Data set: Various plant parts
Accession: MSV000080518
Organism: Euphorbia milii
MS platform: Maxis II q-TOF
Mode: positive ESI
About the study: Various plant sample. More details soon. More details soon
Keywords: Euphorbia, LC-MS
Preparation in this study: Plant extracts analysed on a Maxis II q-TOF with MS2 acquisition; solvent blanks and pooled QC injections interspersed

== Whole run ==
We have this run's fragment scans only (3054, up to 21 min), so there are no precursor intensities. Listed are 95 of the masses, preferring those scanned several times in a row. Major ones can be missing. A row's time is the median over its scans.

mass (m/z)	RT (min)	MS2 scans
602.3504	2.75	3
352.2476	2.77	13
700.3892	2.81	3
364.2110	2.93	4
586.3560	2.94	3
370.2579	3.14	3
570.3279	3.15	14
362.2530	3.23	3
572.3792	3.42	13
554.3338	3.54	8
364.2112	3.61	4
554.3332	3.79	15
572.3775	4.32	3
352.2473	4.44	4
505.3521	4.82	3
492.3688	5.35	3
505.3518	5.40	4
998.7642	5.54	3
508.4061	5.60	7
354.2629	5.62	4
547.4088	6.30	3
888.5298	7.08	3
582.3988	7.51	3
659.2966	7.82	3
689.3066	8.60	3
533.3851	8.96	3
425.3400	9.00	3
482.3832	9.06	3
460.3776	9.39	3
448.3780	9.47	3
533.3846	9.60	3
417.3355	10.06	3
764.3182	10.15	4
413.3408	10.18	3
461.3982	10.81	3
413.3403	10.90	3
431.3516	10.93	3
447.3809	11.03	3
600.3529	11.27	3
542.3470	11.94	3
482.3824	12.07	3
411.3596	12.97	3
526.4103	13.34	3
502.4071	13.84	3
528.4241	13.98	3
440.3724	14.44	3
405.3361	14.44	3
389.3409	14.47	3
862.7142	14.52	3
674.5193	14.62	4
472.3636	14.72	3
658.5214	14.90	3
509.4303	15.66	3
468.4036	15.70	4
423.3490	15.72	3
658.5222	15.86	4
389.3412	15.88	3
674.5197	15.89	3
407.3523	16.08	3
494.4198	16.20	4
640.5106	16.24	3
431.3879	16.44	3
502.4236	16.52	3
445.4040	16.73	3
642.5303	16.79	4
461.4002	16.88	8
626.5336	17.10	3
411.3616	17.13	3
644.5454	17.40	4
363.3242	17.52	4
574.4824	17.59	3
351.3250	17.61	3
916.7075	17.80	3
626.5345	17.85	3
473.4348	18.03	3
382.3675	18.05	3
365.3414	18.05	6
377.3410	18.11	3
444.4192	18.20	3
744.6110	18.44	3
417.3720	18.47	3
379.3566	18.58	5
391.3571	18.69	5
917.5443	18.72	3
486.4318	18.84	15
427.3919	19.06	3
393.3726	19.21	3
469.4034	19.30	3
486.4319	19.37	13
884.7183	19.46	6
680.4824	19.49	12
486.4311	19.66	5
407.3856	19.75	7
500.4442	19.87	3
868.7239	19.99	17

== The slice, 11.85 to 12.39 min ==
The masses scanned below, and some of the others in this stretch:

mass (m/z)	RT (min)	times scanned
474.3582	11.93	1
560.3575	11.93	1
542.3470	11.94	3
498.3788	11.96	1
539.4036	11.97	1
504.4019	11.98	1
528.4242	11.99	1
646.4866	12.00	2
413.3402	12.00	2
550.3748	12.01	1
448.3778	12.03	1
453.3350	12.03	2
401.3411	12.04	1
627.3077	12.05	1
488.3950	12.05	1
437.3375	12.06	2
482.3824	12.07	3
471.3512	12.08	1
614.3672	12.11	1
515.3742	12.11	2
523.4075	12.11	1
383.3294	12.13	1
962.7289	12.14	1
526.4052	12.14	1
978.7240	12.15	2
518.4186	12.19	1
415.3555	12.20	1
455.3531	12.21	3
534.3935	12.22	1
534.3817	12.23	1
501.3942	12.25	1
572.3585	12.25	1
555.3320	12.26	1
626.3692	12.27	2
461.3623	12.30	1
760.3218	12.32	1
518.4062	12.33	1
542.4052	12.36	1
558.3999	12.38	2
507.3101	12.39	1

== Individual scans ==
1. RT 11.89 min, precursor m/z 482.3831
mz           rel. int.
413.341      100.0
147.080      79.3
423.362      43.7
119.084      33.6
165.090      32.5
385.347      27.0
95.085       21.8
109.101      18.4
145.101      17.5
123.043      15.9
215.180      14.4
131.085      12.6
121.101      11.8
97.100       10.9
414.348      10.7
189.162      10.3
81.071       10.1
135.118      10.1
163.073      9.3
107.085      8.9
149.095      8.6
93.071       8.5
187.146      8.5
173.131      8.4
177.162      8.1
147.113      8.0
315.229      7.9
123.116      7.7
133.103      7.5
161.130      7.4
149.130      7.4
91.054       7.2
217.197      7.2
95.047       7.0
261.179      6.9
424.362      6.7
C28H52NO5+; most likely C28H48O5 as [M+NH4]+. No structure assigned. (p = 0.80).
Assigned peaks: 81.071 = C6H9+; 91.054 = C7H7+; 93.071 = C7H9+; 95.085 = C7H11+; 97.100 = C7H13+; 107.085 = C8H11+; 109.101 = C8H13+; 119.084 = C9H11+; 123.043 = C7H7O2+; 123.116 = C9H15+; 131.085 = C10H11+; 145.101 = C11H13+; 147.080 = C10H11O+; 149.095 = C10H13O+; 165.090 = C10H13O2+; 173.131 = C13H17+; 177.162 = C13H21+; 187.146 = C14H19+; 189.162 = C14H21+; 215.180 = C16H23+; 217.197 = C16H25+; 385.347 = C27H45O+

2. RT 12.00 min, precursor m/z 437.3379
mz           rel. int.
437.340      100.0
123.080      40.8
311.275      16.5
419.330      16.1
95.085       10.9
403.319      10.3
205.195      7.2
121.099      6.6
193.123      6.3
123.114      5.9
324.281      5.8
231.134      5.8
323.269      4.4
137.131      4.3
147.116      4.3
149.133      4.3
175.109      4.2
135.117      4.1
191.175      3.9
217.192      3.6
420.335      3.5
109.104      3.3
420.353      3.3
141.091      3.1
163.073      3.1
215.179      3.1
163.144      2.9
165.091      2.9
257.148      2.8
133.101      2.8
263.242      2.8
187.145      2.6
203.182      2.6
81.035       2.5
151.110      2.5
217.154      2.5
Ion formula C30H45O2+; adduct and structure open. A better scan would help confirm this. (p = 0.96).
Assigned peaks: 81.035 = C5H5O+; 95.085 = C7H11+; 123.080 = C8H11O+; 135.117 = C10H15+; 137.131 = C10H17+; 141.091 = C8H13O2+; 147.116 = C11H15+; 151.110 = C10H15O+; 165.091 = C10H13O2+; 193.123 = C12H17O2+; 205.195 = C15H25+; 215.179 = C16H23+; 311.275 = C23H35+; 323.269 = C24H35+; 419.330 = C30H43O+ (H2O lost); 437.340 = C30H45O2+ precursor
Chance of each structure for C30H44O2 [M+H]+: CC1(C)CCC2(C)CCC3(C)C4CC=C5C(=CC(=O)C(=O)C5(C)C)C4(C)CCC3(C)C2C1, p=0.07; CC1(C)CCC2(C)CCC3(C)C(CC=C4C5(C)C=CC(=O)C(C)(C=O)C5CCC43C)C2C1, p=0.03; something else, p=0.90

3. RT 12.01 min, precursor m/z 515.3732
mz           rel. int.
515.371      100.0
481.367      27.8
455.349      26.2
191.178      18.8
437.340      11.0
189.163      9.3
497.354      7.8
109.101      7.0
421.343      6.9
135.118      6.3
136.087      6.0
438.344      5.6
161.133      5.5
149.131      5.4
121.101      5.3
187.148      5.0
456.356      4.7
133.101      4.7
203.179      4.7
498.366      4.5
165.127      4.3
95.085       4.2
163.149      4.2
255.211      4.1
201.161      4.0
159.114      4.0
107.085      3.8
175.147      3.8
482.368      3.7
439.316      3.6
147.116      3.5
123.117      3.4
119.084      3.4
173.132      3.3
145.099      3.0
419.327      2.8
Ion formula probably C32H51O5+. A better scan would help confirm this. (p = 0.65).
Assigned peaks: 95.085 = C7H11+; 107.085 = C8H11+; 109.101 = C8H13+; 119.084 = C9H11+; 123.117 = C9H15+; 135.118 = C10H15+; 145.099 = C11H13+; 147.116 = C11H15+; 163.149 = C12H19+; 165.127 = C11H17O+; 173.132 = C13H17+; 175.147 = C13H19+; 187.148 = C14H19+; 189.163 = C14H21+; 191.178 = C14H23+; 203.179 = C15H23+; 255.211 = C19H27+; 419.327 = C30H43O+; 421.343 = C30H45O+ (C2H6O4 lost); 437.340 = C30H45O2+ (C2H6O3 lost); 439.316 = C29H43O3+ (C3H8O2 lost); 455.349 = C30H47O3+ (C2H4O2 lost); 515.371 = C32H51O5+ precursor

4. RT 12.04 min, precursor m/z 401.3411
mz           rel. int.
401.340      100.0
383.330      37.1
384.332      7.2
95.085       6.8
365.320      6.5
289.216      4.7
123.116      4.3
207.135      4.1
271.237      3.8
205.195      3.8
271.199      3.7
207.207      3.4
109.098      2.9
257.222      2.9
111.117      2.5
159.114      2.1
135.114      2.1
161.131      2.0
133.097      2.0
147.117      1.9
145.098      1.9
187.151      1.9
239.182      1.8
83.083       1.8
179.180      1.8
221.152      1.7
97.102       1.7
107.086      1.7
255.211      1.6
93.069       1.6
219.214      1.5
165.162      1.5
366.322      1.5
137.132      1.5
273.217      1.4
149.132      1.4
Ion formula C27H45O2+; adduct and structure open. (p = 1.00). Likely class: Steroids and steroid derivatives.
Assigned peaks: 93.069 = C7H9+; 95.085 = C7H11+; 97.102 = C7H13+; 107.086 = C8H11+; 111.117 = C8H15+; 123.116 = C9H15+; 147.117 = C11H15+; 165.162 = C12H21+; 179.180 = C13H23+; 205.195 = C15H25+; 207.135 = C13H19O2+; 221.152 = C14H21O2+; 255.211 = C19H27+; 289.216 = C19H29O2+; 365.320 = C27H41+ (2 H2O lost); 383.330 = C27H43O+ (H2O lost); 401.340 = C27H45O2+ precursor
Chance of each structure for C27H44O2 [M+H]+: alfacalcidol, C=C1C(=CC=C2CCCC3(C)C2CCC3C(C)CCCC(C)C)CC(O)CC1O, p=0.19; cholesta-5,7-dien-3beta,24S-diol, CC(C)C(O)CCC(C)C1CCC2C3=CC=C4CC(O)CCC4(C)C3CCC21C, p=0.06; 3beta-hydroxy-5-cholesten-26-al, CC(C=O)CCCC(C)C1CCC2C3CC=C4CC(O)CCC4(C)C3CCC12C, p=0.05; 25-epoxycholesterol, CC(CCC1OC1(C)C)C1CCC2C3CC=C4CC(O)CCC4(C)C3CCC12C, p=0.04; something else, p=0.66

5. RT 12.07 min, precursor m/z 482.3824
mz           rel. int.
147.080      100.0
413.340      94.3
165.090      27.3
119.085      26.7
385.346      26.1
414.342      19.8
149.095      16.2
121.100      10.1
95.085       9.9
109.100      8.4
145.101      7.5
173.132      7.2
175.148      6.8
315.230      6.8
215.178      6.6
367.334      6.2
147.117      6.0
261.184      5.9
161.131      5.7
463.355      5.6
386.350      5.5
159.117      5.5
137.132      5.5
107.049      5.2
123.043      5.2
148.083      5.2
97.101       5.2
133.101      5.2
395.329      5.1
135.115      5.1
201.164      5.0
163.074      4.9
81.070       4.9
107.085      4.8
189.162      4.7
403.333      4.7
C28H52NO5+; most likely C28H48O5 as [M+NH4]+. No structure assigned. (p = 0.81).
Assigned peaks: 81.070 = C6H9+; 95.085 = C7H11+; 97.101 = C7H13+; 107.049 = C7H7O+; 107.085 = C8H11+; 109.100 = C8H13+; 119.085 = C9H11+; 123.043 = C7H7O2+; 135.115 = C10H15+; 137.132 = C10H17+; 145.101 = C11H13+; 147.080 = C10H11O+; 147.117 = C11H15+; 149.095 = C10H13O+; 159.117 = C12H15+; 163.074 = C10H11O2+; 165.090 = C10H13O2+; 173.132 = C13H17+; 175.148 = C13H19+; 189.162 = C14H21+; 201.164 = C15H21+; 215.178 = C16H23+; 261.184 = C17H25O2+; 367.334 = C27H43+; 385.346 = C27H45O+

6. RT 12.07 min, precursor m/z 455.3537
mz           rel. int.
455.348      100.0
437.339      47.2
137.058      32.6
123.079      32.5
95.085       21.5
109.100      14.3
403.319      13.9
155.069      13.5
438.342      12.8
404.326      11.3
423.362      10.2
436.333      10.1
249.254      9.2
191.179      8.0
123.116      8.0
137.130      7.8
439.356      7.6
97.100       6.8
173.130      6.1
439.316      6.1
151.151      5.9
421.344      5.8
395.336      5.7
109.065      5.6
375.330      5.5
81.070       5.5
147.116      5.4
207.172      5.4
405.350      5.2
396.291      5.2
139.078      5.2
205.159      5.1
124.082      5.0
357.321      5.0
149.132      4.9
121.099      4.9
Ion formula probably C30H47O3+. (p = 0.81).
Assigned peaks: 81.070 = C6H9+; 95.085 = C7H11+; 97.100 = C7H13+; 109.065 = C7H9O+; 109.100 = C8H13+; 123.079 = C8H11O+; 123.116 = C9H15+; 137.058 = C8H9O2+; 147.116 = C11H15+; 155.069 = C8H11O3+; 191.179 = C14H23+; 205.159 = C14H21O+; 207.172 = C14H23O+; 403.319 = C26H43O3+ (C4H4 lost); 437.339 = C30H45O2+ (H2O lost); 439.316 = C29H43O3+ (CH4 lost); 455.348 = C30H47O3+ precursor

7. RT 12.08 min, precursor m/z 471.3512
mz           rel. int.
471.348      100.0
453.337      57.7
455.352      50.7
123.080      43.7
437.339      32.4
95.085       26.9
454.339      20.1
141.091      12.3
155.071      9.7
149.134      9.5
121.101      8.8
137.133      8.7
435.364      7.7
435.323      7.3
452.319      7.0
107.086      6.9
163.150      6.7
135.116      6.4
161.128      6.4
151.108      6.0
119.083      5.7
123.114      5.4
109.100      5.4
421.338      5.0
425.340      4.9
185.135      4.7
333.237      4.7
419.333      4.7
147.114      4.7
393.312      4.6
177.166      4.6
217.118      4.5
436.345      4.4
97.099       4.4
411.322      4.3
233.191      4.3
Ion formula probably C30H47O4+. (p = 0.57).
Assigned peaks: 95.085 = C7H11+; 107.086 = C8H11+; 109.100 = C8H13+; 123.080 = C8H11O+; 135.116 = C10H15+; 137.133 = C10H17+; 141.091 = C8H13O2+; 155.071 = C8H11O3+; 233.191 = C16H25O+; 393.312 = C28H41O+ (C2H6O3 lost); 411.322 = C28H43O2+ (C2H4O2 lost); 425.340 = C29H45O2+ (CH2O2 lost); 435.323 = C30H43O2+ (2 H2O lost); 453.337 = C30H45O3+ (H2O lost); 471.348 = C30H47O4+ precursor

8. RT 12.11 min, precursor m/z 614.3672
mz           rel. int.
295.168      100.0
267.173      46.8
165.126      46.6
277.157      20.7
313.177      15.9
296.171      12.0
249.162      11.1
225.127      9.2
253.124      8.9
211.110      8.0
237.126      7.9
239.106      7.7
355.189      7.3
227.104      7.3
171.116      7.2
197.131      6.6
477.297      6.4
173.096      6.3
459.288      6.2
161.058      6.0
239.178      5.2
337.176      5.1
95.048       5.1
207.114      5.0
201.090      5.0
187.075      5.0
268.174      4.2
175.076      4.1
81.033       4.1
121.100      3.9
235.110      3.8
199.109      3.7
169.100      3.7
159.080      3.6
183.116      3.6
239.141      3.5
Formula candidates: C35H52NO8+, score 0.16. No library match.

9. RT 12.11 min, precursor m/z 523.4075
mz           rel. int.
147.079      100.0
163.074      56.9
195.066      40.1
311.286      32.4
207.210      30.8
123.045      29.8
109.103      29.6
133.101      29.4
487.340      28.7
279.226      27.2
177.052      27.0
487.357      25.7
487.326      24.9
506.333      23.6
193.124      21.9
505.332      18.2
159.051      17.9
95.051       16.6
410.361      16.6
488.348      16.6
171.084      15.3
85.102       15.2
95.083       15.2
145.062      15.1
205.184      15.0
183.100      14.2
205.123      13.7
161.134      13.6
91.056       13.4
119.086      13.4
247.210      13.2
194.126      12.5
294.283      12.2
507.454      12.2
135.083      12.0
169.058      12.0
Ion formula probably C30H55N2O5+. Another ion of the same compound would help confirm this. (p = 0.68).
Assigned peaks: 85.102 = C6H13+; 95.051 = C6H7O+; 109.103 = C8H13+; 119.086 = C9H11+; 123.045 = C7H7O2+; 147.079 = C10H11O+; 163.074 = C10H11O2+; 177.052 = C5H9N2O5+; 183.100 = C10H15O3+; 193.124 = C12H17O2+; 195.066 = C10H11O4+; 205.123 = C13H17O2+; 207.210 = C15H27+; 279.226 = C13H31N2O4+; 410.361 = C25H48NO3+

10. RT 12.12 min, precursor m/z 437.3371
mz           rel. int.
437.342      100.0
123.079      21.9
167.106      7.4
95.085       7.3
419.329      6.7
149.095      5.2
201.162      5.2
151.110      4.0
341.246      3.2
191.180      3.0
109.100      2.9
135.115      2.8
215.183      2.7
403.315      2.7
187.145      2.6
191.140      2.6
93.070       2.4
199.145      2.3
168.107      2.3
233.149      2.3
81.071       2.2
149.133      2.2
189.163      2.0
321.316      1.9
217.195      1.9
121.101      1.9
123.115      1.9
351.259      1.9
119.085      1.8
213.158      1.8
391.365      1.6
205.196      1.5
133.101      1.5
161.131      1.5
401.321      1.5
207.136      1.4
Ion formula probably C30H45O2+. A better scan would help confirm this. (p = 0.84).
Assigned peaks: 81.071 = C6H9+; 93.070 = C7H9+; 95.085 = C7H11+; 109.100 = C8H13+; 119.085 = C9H11+; 123.079 = C8H11O+; 123.115 = C9H15+; 135.115 = C10H15+; 149.095 = C10H13O+; 151.110 = C10H15O+; 167.106 = C10H15O2+; 189.163 = C14H21+; 191.180 = C14H23+; 201.162 = C15H21+; 205.196 = C15H25+; 207.136 = C13H19O2+; 217.195 = C16H25+; 321.316 = C22H41O+; 341.246 = C23H33O2+ (C7H12 lost); 401.321 = C30H41+ (2 H2O lost); 419.329 = C30H43O+ (H2O lost); 437.342 = C30H45O2+ precursor

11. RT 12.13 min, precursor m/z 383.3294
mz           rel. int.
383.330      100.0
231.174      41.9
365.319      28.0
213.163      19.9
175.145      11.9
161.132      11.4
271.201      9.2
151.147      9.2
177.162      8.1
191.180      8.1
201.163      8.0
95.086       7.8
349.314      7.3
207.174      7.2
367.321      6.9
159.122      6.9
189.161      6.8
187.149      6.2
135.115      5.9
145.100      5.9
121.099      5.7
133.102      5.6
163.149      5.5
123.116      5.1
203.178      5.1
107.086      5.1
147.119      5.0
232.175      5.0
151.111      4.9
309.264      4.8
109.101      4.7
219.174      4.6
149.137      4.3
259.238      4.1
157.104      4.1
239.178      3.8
Ion formula C27H43O+; adduct and structure open. Possibly formed in the source. (p = 0.99).
Assigned peaks: 95.086 = C7H11+; 107.086 = C8H11+; 109.101 = C8H13+; 123.116 = C9H15+; 145.100 = C11H13+; 151.111 = C10H15O+; 151.147 = C11H19+; 163.149 = C12H19+; 177.162 = C13H21+; 187.149 = C14H19+; 191.180 = C14H23+; 201.163 = C15H21+; 203.178 = C15H23+; 207.174 = C14H23O+; 213.163 = C16H21+; 219.174 = C15H23O+; 231.174 = C16H23O+; 239.178 = C18H23+; 365.319 = C27H41+ (H2O lost); 383.330 = C27H43O+ precursor

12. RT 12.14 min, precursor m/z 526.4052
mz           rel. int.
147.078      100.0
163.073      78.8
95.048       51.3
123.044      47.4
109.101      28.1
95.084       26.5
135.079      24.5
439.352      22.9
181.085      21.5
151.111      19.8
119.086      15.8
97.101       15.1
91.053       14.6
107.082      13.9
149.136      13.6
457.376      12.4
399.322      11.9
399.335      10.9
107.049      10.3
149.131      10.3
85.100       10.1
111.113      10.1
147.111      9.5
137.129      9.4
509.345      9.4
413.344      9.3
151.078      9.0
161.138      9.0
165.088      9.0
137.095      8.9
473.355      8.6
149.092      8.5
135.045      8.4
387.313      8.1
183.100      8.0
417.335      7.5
Ion formula probably C30H54NO6+. The selected precursor is its M+2 isotope peak. (p = 0.59)

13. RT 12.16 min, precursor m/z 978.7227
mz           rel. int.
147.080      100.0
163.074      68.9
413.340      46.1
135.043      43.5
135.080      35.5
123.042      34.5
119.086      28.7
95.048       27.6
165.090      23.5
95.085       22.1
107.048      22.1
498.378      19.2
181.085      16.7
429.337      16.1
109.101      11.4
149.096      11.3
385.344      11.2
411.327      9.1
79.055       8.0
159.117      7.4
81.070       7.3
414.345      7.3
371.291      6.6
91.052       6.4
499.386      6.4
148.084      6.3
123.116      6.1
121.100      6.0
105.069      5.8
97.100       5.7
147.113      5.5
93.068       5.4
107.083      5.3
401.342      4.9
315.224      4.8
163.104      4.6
By mass alone: 97.100 C7H13+, 81.070 C6H9+, 79.055 C6H7+. Formula: undetermined. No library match.

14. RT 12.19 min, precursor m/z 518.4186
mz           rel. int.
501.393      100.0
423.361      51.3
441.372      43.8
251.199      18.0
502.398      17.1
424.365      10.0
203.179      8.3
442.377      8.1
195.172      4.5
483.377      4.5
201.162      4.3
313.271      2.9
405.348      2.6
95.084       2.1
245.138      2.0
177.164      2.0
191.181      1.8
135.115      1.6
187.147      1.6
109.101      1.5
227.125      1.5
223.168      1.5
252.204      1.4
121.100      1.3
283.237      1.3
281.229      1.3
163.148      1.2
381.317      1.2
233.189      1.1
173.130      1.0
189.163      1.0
C32H56NO4+; most likely C32H52O4 as [M+NH4]+. No structure assigned. A better scan would help confirm this. (p = 0.83).
Assigned peaks: 195.172 = C13H23O+; 201.162 = C15H21+; 203.179 = C15H23+; 251.199 = C16H27O2+; 423.361 = C30H47O+; 441.372 = C30H49O2+ (C2H7NO2 lost); 483.377 = C32H51O3+ (H2O + NH3 lost); 501.393 = C32H53O4+ (NH3 lost)

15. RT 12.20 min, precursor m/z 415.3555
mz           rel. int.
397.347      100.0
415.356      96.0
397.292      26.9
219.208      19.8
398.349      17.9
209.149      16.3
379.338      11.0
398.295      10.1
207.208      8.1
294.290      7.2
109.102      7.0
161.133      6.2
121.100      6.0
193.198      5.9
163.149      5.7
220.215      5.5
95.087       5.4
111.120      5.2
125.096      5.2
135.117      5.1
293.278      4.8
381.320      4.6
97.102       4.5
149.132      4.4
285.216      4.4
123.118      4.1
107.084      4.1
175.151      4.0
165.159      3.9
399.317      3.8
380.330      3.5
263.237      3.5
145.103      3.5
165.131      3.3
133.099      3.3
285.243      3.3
Ion formula probably C28H47O2+. (p = 0.57).
Assigned peaks: 95.087 = C7H11+; 97.102 = C7H13+; 107.084 = C8H11+; 109.102 = C8H13+; 123.118 = C9H15+; 125.096 = C8H13O+; 135.117 = C10H15+; 163.149 = C12H19+; 219.208 = C16H27+; 379.338 = C28H43+ (2 H2O lost); 397.347 = C28H45O+ (H2O lost); 415.356 = C28H47O2+ precursor

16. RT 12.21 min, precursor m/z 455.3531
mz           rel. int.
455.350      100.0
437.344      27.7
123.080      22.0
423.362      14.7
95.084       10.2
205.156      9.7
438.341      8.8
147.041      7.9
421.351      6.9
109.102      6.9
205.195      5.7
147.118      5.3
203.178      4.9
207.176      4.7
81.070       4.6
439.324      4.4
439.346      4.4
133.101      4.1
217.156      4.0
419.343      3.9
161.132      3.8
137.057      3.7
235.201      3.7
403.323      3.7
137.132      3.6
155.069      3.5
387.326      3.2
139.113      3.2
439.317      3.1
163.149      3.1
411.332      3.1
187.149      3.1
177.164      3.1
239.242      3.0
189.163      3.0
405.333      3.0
Ion formula C30H47O3+; adduct and structure open. (p = 0.95).
Assigned peaks: 81.070 = C6H9+; 95.084 = C7H11+; 109.102 = C8H13+; 123.080 = C8H11O+; 137.132 = C10H17+; 139.113 = C9H15O+; 147.118 = C11H15+; 155.069 = C8H11O3+; 163.149 = C12H19+; 177.164 = C13H21+; 187.149 = C14H19+; 189.163 = C14H21+; 203.178 = C15H23+; 205.195 = C15H25+; 217.156 = C15H21O+; 387.326 = C26H43O2+ (C4H4O lost); 403.323 = C26H43O3+ (C4H4 lost); 405.333 = C26H45O3+ (C4H2 lost); 437.344 = C30H45O2+ (H2O lost); 439.317 = C29H43O3+ (CH4 lost); 439.324 = C29H43O3+ (CH4 lost); 455.350 = C30H47O3+ precursor

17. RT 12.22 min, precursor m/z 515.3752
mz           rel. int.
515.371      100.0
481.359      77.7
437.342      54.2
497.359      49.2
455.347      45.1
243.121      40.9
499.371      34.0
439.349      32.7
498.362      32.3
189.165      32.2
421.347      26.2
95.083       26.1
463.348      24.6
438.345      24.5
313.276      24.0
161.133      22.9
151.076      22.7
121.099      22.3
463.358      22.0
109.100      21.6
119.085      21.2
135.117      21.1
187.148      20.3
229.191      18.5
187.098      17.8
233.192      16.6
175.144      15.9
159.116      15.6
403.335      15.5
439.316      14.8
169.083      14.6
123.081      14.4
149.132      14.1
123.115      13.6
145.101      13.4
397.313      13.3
Ion formula probably C32H51O5+. A better scan would help confirm this. (p = 0.88).
Assigned peaks: 109.100 = C8H13+; 119.085 = C9H11+; 123.081 = C8H11O+; 123.115 = C9H15+; 135.117 = C10H15+; 145.101 = C11H13+; 151.076 = C9H11O2+; 159.116 = C12H15+; 187.098 = C9H15O4+; 187.148 = C14H19+; 189.165 = C14H21+; 233.192 = C16H25O+; 243.121 = C12H19O5+; 313.276 = C19H37O3+; 397.313 = C27H41O2+; 403.335 = C30H43+; 421.347 = C30H45O+ (C2H6O4 lost); 437.342 = C30H45O2+ (C2H6O3 lost); 439.316 = C29H43O3+ (C3H8O2 lost); 455.347 = C30H47O3+ (C2H4O2 lost); 497.359 = C32H49O4+ (H2O lost); 515.371 = C32H51O5+ precursor

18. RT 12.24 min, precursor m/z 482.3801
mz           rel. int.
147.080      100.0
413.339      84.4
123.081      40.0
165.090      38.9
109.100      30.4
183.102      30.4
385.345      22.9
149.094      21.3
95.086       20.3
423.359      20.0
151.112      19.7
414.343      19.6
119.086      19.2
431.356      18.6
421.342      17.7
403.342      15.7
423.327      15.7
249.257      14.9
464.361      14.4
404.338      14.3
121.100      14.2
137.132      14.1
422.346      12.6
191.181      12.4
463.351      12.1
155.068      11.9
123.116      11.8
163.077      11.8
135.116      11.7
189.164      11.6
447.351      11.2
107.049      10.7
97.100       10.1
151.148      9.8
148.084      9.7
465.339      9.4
C28H52NO5+; most likely C28H48O5 as [M+NH4]+. No structure assigned. A better scan would help confirm this. (p = 0.76).
Assigned peaks: 95.086 = C7H11+; 97.100 = C7H13+; 107.049 = C7H7O+; 109.100 = C8H13+; 119.086 = C9H11+; 123.081 = C8H11O+; 123.116 = C9H15+; 135.116 = C10H15+; 137.132 = C10H17+; 147.080 = C10H11O+; 149.094 = C10H13O+; 151.112 = C10H15O+; 151.148 = C11H19+; 165.090 = C10H13O2+; 183.102 = C10H15O3+; 189.164 = C14H21+; 191.181 = C14H23+; 249.257 = C18H33+; 385.345 = C27H45O+; 403.342 = C23H47O5+ (C5H5N lost); 404.338 = C22H46NO5+ (C6H6 lost)

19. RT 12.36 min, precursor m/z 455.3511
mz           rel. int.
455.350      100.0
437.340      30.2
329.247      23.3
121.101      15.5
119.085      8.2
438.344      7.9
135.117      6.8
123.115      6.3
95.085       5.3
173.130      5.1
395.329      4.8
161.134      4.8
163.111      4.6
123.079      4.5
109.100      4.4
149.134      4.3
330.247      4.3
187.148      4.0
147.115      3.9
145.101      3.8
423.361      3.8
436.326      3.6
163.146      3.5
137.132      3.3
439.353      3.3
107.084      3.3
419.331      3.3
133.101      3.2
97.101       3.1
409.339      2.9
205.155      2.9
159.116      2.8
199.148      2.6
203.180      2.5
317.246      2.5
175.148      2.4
Ion formula C30H47O3+; adduct and structure open. (p = 0.99).
Assigned peaks: 95.085 = C7H11+; 97.101 = C7H13+; 107.084 = C8H11+; 109.100 = C8H13+; 119.085 = C9H11+; 123.079 = C8H11O+; 123.115 = C9H15+; 135.117 = C10H15+; 137.132 = C10H17+; 145.101 = C11H13+; 147.115 = C11H15+; 159.116 = C12H15+; 163.111 = C11H15O+; 163.146 = C12H19+; 173.130 = C13H17+; 175.148 = C13H19+; 187.148 = C14H19+; 199.148 = C15H19+; 203.180 = C15H23+; 317.246 = C21H33O2+; 329.247 = C22H33O2+; 395.329 = C28H43O+ (C2H4O2 lost); 419.331 = C30H43O+ (2 H2O lost); 437.340 = C30H45O2+ (H2O lost); 455.350 = C30H47O3+ precursor

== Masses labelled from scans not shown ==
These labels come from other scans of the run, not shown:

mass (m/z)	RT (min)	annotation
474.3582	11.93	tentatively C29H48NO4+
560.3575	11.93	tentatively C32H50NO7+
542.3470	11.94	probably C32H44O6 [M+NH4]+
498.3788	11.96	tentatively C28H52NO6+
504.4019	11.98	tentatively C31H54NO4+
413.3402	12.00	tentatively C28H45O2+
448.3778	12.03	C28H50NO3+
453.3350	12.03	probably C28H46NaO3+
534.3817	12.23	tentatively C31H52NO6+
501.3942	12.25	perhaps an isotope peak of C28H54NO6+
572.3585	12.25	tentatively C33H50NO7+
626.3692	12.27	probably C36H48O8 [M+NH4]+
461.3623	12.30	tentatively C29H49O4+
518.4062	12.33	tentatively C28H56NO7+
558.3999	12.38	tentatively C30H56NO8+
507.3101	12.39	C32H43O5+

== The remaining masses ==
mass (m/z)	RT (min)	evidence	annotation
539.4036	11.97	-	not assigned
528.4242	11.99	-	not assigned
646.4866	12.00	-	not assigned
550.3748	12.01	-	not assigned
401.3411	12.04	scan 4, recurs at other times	C27H45O2+ (perhaps background, or a peak's tail)
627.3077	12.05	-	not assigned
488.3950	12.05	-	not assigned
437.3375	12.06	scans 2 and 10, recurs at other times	probably C30H45O2+ (perhaps background, or a peak's tail)
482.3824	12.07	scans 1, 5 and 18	probably C28H48O5 [M+NH4]+
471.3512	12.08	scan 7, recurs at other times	tentatively C30H47O4+ (perhaps background, or a peak's tail)
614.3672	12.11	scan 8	not assigned
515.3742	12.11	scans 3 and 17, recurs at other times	tentatively C32H51O5+ (perhaps background, or a peak's tail)
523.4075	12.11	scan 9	tentatively C30H55N2O5+
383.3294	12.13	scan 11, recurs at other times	C27H43O+ (perhaps background, or a peak's tail)
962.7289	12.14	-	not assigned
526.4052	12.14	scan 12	perhaps an isotope peak of C30H54NO6+
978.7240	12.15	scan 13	not assigned
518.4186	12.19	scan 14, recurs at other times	probably C32H52O4 [M+NH4]+ (perhaps background, or a peak's tail)
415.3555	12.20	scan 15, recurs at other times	tentatively C28H47O2+ (perhaps background, or a peak's tail)
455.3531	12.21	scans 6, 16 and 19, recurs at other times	tentatively C30H47O3+ (perhaps background, or a peak's tail)
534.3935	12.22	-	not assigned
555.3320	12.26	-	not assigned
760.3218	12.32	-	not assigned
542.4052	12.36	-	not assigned